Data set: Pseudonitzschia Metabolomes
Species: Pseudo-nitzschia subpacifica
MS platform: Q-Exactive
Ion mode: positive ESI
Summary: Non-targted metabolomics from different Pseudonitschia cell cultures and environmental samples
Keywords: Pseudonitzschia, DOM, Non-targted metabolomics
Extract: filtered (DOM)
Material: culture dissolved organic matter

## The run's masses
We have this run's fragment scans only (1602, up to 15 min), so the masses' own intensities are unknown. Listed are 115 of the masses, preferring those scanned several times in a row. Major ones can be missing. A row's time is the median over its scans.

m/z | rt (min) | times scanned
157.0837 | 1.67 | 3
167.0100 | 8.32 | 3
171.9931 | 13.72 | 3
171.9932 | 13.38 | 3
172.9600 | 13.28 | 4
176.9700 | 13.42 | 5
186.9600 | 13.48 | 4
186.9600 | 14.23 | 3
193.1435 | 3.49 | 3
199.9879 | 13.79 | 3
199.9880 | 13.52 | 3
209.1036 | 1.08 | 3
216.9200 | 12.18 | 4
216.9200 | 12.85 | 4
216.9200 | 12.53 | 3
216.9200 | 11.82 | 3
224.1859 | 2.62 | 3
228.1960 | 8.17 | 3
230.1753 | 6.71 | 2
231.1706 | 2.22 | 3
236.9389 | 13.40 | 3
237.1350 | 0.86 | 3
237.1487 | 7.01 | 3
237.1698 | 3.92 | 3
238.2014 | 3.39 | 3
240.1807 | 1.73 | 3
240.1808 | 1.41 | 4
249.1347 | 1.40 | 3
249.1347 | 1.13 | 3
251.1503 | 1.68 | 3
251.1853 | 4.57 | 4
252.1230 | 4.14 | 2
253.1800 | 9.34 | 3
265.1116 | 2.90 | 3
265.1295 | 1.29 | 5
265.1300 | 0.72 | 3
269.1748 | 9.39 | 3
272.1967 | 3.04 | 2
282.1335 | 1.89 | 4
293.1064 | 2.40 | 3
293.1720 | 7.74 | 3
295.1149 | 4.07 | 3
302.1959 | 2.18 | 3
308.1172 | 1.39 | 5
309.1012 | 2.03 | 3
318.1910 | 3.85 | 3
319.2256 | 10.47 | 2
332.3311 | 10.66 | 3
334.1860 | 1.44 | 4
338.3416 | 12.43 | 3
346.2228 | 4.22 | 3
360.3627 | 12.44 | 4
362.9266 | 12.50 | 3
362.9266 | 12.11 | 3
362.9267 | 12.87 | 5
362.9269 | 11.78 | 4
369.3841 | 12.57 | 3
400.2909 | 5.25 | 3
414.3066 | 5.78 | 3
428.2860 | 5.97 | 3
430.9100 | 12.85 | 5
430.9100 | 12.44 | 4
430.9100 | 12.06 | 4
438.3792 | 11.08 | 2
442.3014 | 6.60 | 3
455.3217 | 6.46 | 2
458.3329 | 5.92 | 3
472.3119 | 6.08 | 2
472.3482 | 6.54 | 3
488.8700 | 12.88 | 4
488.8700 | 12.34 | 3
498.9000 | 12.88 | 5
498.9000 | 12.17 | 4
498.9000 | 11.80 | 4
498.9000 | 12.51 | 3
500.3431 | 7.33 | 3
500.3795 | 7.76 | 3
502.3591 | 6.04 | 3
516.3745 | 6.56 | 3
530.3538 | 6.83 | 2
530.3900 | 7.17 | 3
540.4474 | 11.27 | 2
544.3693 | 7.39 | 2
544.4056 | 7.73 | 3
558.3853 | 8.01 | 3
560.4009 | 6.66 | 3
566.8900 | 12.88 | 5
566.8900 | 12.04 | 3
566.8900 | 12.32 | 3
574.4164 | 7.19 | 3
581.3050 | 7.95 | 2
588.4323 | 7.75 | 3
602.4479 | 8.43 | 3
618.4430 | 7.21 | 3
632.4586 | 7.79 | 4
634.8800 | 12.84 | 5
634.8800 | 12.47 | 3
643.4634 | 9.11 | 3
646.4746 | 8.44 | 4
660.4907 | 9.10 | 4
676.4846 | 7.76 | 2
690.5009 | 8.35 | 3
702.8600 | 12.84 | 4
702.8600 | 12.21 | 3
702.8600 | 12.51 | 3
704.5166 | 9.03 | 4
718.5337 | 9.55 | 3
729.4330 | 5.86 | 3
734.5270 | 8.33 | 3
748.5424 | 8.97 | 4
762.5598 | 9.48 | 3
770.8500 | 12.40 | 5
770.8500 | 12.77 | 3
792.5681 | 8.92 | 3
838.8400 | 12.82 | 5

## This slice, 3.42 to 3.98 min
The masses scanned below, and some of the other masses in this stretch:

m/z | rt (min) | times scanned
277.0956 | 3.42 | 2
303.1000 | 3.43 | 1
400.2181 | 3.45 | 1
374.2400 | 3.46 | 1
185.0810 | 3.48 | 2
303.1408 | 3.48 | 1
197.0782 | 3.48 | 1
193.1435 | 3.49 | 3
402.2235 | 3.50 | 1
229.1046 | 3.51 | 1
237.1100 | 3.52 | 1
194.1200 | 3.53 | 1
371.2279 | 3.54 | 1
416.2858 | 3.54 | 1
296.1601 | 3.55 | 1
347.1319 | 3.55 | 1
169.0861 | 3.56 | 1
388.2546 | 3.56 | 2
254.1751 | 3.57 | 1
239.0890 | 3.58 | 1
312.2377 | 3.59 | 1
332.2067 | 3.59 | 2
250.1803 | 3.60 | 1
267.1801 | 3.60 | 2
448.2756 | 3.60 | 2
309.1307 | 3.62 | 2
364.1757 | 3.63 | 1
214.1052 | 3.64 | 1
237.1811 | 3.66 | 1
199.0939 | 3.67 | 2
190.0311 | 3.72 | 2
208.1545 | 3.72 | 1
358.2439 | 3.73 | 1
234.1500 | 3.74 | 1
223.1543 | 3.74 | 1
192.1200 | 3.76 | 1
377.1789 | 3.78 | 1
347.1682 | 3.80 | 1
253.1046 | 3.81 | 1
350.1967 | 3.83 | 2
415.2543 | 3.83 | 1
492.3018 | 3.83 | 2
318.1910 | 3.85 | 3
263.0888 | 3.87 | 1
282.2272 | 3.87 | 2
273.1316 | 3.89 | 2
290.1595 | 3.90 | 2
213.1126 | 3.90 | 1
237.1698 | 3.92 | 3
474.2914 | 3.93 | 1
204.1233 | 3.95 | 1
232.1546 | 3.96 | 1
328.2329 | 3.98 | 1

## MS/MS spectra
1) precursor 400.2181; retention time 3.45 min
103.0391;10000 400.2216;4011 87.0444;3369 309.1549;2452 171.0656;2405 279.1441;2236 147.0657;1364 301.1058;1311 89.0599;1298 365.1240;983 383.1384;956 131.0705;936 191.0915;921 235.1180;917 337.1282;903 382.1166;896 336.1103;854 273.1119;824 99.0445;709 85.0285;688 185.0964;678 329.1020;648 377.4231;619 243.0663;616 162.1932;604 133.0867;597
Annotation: Likely formula C16H30O10 ([M+NH4]+, ion C16H34NO10+). Confidence 0.80.
Structure candidates for C16H30O10 [M+NH4]+, most likely first: 14% CCOC(=O)COCCOCCOCCOCCOCCOCC(=O)O (in silico); 5% COC(=O)CCOCCOCCOCCOCCOCCOCC(=O)O; 81% other

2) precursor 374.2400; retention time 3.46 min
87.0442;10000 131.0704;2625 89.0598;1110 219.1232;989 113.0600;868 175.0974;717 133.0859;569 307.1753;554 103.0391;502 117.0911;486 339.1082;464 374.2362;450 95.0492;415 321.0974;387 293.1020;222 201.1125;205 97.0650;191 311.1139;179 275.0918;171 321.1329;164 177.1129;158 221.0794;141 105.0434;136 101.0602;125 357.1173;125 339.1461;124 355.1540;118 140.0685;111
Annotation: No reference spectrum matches. No formula scored well. By mass alone: 133.0859 C6H13O3+, 131.0704 C6H11O3+, 113.0600 C6H9O2+, 89.0598 C4H9O2+, 87.0442 C4H7O2+.

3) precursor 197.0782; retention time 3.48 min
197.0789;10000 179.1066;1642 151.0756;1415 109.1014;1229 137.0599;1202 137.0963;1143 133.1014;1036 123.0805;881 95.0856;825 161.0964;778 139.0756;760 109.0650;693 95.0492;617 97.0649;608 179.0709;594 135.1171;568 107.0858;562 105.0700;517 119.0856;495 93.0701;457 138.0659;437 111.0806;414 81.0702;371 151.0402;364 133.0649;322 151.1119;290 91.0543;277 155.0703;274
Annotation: Tentative composition C8H14NaO4+. Confidence 0.88.

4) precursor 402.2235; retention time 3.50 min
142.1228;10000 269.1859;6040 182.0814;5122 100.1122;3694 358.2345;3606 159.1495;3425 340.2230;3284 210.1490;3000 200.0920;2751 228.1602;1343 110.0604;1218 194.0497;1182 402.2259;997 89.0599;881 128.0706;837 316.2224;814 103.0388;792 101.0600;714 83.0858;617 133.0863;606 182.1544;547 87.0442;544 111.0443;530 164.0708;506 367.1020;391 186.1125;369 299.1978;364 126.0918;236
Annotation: Assigned ions: 269.1859 C14H25N2O3+, 182.0814 C9H12NO3+, 142.1228 C8H16NO+. Tentative composition C18H32N3O7+. Confidence 0.60.

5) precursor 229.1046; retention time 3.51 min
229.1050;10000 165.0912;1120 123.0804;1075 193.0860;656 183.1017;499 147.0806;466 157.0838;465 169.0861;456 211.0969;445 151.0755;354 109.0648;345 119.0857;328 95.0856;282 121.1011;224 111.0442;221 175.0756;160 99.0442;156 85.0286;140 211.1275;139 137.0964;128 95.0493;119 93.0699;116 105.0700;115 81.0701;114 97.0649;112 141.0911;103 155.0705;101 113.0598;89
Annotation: Assigned product ions: 169.0861 C9H13O3+, 157.0838 C6H14NaO3+, 151.0755 C9H11O2+, 123.0804 C8H11O+. Tentative composition C9H18NaO5+. Confidence 0.65.

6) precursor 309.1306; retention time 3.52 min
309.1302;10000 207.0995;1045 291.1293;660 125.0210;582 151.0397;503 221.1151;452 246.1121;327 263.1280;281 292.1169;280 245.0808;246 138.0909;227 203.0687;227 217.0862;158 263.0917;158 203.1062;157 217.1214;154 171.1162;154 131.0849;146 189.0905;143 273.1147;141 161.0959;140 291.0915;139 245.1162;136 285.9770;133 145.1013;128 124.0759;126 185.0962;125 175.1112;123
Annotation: Tentative composition C14H22NaO6+. Another ion of the same compound would help confirm this. Confidence 0.69.

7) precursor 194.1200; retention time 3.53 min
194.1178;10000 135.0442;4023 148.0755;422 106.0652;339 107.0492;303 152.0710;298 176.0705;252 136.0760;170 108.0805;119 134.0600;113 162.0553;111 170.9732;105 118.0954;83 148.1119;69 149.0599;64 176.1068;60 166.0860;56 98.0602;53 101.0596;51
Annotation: Likely formula C11H15NO2 ([M+H]+, ion C11H16NO2+). Confidence 0.87.
Structure candidates for C11H15NO2 [M+H]+, most likely first: 4% 1,3-Benzodioxolylbutanamine, CCC(N)Cc1ccc2c(c1)OCO2; 3% CNC(C)Cc1cccc(C(=O)O)c1 (in silico); 3% 2-phenyl-2-(propan-2-ylamino)acetic acid, CC(C)NC(C(=O)O)c1ccccc1; 90% other

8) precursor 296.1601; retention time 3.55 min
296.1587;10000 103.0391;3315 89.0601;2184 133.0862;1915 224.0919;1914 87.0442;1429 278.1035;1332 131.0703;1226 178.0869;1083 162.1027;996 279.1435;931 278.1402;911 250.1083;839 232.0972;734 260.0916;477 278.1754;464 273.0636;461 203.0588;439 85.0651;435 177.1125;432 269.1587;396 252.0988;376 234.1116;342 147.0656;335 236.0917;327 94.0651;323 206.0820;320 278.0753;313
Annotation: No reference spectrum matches. Tentative formulas, best first: C14H22N3O4+ 0.10. By mass alone: 133.0862 C6H13O3+, 131.0703 C6H11O3+, 103.0391 C4H7O3+, 89.0601 C4H9O2+, 87.0442 C4H7O2+. Possible markers: 133.0862 (polyethylene glycol unit), 89.0601 (polyethylene glycol unit).

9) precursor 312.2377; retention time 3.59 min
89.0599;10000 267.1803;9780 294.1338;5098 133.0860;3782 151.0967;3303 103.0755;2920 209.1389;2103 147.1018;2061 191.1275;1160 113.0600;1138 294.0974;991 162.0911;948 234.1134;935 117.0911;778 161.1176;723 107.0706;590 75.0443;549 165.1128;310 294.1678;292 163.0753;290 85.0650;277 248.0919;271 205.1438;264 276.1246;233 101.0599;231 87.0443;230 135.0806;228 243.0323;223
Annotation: Fragment formulas: 267.1803 C12H27O6+, 209.1389 C9H21O5+, 151.0967 C6H15O4+, 133.0860 C6H13O3+, 103.0755 C5H11O2+, 89.0599 C4H9O2+. Likely formula C14H30O6 ([M+NH4]+, ion C14H34NO6+). Confidence 0.82.

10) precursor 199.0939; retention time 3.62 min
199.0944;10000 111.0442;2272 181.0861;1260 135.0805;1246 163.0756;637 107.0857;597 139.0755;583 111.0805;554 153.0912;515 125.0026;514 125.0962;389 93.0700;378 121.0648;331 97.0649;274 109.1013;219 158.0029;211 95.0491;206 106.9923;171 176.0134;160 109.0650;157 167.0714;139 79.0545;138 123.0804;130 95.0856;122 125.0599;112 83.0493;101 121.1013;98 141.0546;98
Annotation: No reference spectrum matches. No formula scored well.

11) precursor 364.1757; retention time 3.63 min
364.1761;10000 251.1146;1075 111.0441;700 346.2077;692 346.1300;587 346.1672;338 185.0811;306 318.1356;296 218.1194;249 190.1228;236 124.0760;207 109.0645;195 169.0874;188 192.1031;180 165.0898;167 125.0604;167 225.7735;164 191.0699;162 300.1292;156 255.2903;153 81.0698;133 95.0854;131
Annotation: Fragment formulas: 185.0811 C9H13O4+, 111.0441 C6H7O2+. Tentative composition C19H26NO6+. Confidence 0.81.

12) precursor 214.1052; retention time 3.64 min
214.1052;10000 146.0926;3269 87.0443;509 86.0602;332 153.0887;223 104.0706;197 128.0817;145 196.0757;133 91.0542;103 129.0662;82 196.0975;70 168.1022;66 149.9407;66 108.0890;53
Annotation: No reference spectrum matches. No formula scored well. By mass alone: 146.0926 C5H12N3O2+, 104.0706 C4H10NO2+, 87.0443 C4H7O2+, 86.0602 C4H8NO+.

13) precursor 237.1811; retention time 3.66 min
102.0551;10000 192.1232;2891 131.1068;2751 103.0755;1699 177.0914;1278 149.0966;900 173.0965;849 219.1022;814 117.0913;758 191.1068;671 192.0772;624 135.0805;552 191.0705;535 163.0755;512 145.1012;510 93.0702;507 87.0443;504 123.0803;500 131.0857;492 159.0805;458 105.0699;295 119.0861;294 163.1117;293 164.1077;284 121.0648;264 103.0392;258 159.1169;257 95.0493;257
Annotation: Likely formula C10H21NO4 ([M+NH4]+, ion C10H25N2O4+). Confidence 0.75.

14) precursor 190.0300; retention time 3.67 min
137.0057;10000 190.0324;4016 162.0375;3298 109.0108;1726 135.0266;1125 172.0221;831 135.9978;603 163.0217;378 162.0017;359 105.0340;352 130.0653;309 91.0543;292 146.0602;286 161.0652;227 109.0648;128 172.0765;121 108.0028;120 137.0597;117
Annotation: Likely formula C10H7NOS ([M+H]+, ion C10H8NOS+). Confidence 0.89.

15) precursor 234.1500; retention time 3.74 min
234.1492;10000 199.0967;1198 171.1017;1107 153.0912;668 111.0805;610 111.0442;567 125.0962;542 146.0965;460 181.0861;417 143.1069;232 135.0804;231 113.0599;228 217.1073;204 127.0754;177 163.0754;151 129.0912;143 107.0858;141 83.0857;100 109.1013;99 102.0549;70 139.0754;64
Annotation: Tentative composition C14H20NO2+. Confidence 0.88.

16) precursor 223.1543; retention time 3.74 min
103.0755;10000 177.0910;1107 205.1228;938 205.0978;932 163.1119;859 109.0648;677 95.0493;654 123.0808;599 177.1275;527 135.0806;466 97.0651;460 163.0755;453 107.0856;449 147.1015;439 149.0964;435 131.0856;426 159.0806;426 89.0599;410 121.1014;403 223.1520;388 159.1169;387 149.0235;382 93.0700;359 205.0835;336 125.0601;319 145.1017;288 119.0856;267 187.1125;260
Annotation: Assigned ions: 109.0648 C7H9O+, 103.0755 C5H11O2+. Tentatively Tetraglyme, COCCOCCOCCOCCOC or a related isomer (C10H22O5, [M+H]+). Confidence 0.56.

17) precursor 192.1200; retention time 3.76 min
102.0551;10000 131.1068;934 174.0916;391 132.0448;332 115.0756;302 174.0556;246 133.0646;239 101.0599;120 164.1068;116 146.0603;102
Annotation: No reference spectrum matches. No formula scored well.

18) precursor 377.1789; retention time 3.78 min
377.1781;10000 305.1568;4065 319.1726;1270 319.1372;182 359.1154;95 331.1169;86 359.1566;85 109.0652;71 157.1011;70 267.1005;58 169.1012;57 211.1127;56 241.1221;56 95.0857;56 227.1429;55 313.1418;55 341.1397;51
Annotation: Tentative composition C15H30NaO9+. Confidence 0.61.
Structure candidates for C15H30O9 [M+Na]+, most likely first: 43% O=C(O)CCOCCOCCOCCOCCOCCOCCO; 57% other

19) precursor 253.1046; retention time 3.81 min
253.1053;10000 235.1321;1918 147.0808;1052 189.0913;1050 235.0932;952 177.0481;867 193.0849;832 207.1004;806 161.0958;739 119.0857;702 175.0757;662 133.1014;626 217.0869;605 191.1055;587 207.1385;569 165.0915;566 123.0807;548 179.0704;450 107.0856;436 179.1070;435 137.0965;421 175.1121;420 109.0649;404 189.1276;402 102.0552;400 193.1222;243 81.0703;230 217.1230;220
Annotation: Fragment formulas: 207.1004 C10H16NaO3+, 147.0808 C10H11O+. Tentative composition C11H18NaO5+. Confidence 0.61.

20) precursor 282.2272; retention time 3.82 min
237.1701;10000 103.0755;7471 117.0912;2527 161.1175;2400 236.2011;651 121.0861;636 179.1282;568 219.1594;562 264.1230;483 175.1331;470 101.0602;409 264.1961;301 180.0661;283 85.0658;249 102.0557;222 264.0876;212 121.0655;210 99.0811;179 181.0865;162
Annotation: Fragments: 237.1701 C11H25O5+, 103.0755 C5H11O2+. Likely formula C13H28O5 ([M+NH4]+, ion C13H32NO5+). Confidence 0.76.

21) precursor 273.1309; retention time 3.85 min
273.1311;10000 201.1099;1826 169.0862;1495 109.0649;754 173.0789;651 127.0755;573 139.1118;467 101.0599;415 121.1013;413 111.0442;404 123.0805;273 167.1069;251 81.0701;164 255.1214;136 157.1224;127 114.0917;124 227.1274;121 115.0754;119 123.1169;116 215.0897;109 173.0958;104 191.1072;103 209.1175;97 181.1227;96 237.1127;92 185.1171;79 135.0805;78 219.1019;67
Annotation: Likely formula C11H22O6 ([M+Na]+, ion C11H22NaO6+). A better scan would help confirm this. Confidence 0.71.

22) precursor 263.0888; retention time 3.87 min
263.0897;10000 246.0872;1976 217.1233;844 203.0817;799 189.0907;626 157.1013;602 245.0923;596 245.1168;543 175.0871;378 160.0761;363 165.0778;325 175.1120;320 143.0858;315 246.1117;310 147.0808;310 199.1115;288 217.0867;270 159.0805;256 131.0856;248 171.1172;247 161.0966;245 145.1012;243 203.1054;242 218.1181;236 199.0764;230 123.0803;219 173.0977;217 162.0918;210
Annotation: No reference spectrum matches. No formula scored well. By mass alone: 131.0856 C10H11+, 123.0803 C8H11O+.

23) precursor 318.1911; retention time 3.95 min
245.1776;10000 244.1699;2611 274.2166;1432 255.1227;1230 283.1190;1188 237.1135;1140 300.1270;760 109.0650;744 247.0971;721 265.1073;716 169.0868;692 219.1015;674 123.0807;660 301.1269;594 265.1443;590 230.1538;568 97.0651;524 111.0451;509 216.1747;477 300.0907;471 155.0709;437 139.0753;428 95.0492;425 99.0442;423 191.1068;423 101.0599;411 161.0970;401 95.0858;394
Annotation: Composition C15H28NO6+; not identified further. A better scan would help confirm this.

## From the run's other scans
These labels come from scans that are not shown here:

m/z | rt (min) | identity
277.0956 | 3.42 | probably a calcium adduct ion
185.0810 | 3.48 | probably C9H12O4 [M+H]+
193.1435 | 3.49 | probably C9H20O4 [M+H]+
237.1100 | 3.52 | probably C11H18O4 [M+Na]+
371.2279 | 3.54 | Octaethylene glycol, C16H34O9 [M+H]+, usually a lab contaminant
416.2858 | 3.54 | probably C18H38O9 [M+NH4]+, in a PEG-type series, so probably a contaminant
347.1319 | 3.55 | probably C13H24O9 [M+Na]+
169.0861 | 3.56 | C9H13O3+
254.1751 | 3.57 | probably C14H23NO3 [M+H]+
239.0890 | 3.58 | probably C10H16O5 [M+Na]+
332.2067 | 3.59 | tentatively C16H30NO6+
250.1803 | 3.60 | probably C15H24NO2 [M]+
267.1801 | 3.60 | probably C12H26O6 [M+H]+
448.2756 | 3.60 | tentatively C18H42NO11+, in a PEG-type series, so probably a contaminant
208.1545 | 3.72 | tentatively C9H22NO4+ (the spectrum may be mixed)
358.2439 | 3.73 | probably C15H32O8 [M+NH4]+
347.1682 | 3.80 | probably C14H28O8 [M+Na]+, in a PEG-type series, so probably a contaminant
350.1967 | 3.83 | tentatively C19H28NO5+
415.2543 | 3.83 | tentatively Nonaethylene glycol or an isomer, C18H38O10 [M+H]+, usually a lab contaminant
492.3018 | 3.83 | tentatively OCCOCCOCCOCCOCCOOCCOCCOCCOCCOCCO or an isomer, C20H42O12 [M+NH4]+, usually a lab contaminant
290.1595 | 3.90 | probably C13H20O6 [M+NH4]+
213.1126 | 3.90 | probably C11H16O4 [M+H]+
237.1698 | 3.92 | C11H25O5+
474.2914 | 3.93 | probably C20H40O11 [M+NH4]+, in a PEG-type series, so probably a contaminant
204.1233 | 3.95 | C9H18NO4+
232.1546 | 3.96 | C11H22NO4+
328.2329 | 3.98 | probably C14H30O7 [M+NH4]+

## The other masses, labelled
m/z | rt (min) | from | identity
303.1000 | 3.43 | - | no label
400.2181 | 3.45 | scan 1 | probably C16H30O10 [M+NH4]+
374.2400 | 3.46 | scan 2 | no label
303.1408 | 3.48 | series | probably an ethoxylated polymer, in a series 44.026 Da apart in neutral mass
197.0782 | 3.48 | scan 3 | tentatively C8H14NaO4+
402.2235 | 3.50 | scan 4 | tentatively C18H32N3O7+
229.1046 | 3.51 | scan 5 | tentatively C9H18NaO5+, in a PEG-type series, so probably a contaminant
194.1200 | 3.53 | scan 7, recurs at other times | probably C11H15NO2 [M+H]+ (perhaps background, or a peak's tail)
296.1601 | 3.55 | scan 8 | no label
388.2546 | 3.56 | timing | probably [M+NH4]+ of the molecule that gives 371.2279 (Octaethylene glycol), usually a lab contaminant
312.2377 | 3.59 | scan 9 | probably C14H30O6 [M+NH4]+
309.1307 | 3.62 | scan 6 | tentatively C14H22NaO6+
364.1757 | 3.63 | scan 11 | tentatively C19H26NO6+
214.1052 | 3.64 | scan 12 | no label
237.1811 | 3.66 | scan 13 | probably C10H21NO4 [M+NH4]+
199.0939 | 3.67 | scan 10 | no label
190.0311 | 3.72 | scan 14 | probably C10H7NOS [M+H]+
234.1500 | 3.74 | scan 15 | tentatively C14H20NO2+
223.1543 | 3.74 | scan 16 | tentatively Tetraglyme or an isomer, C10H22O5 [M+H]+, usually a lab contaminant
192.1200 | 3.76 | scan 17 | no label
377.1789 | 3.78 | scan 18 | tentatively C15H30NaO9+
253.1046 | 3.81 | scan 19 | tentatively C11H18NaO5+
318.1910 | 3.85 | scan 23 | probably C15H28NO6+
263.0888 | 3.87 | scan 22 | no label
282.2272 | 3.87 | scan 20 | probably C13H28O5 [M+NH4]+
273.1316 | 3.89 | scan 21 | probably C11H22O6 [M+Na]+, in a PEG-type series, so probably a contaminant

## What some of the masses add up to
- At 3.54 min, 2 masses probably come from one molecule, Octaethylene glycol (C16H34O9), usually a lab contaminant: 371.2279 [M+H]+ and 388.2546 [M+NH4]+.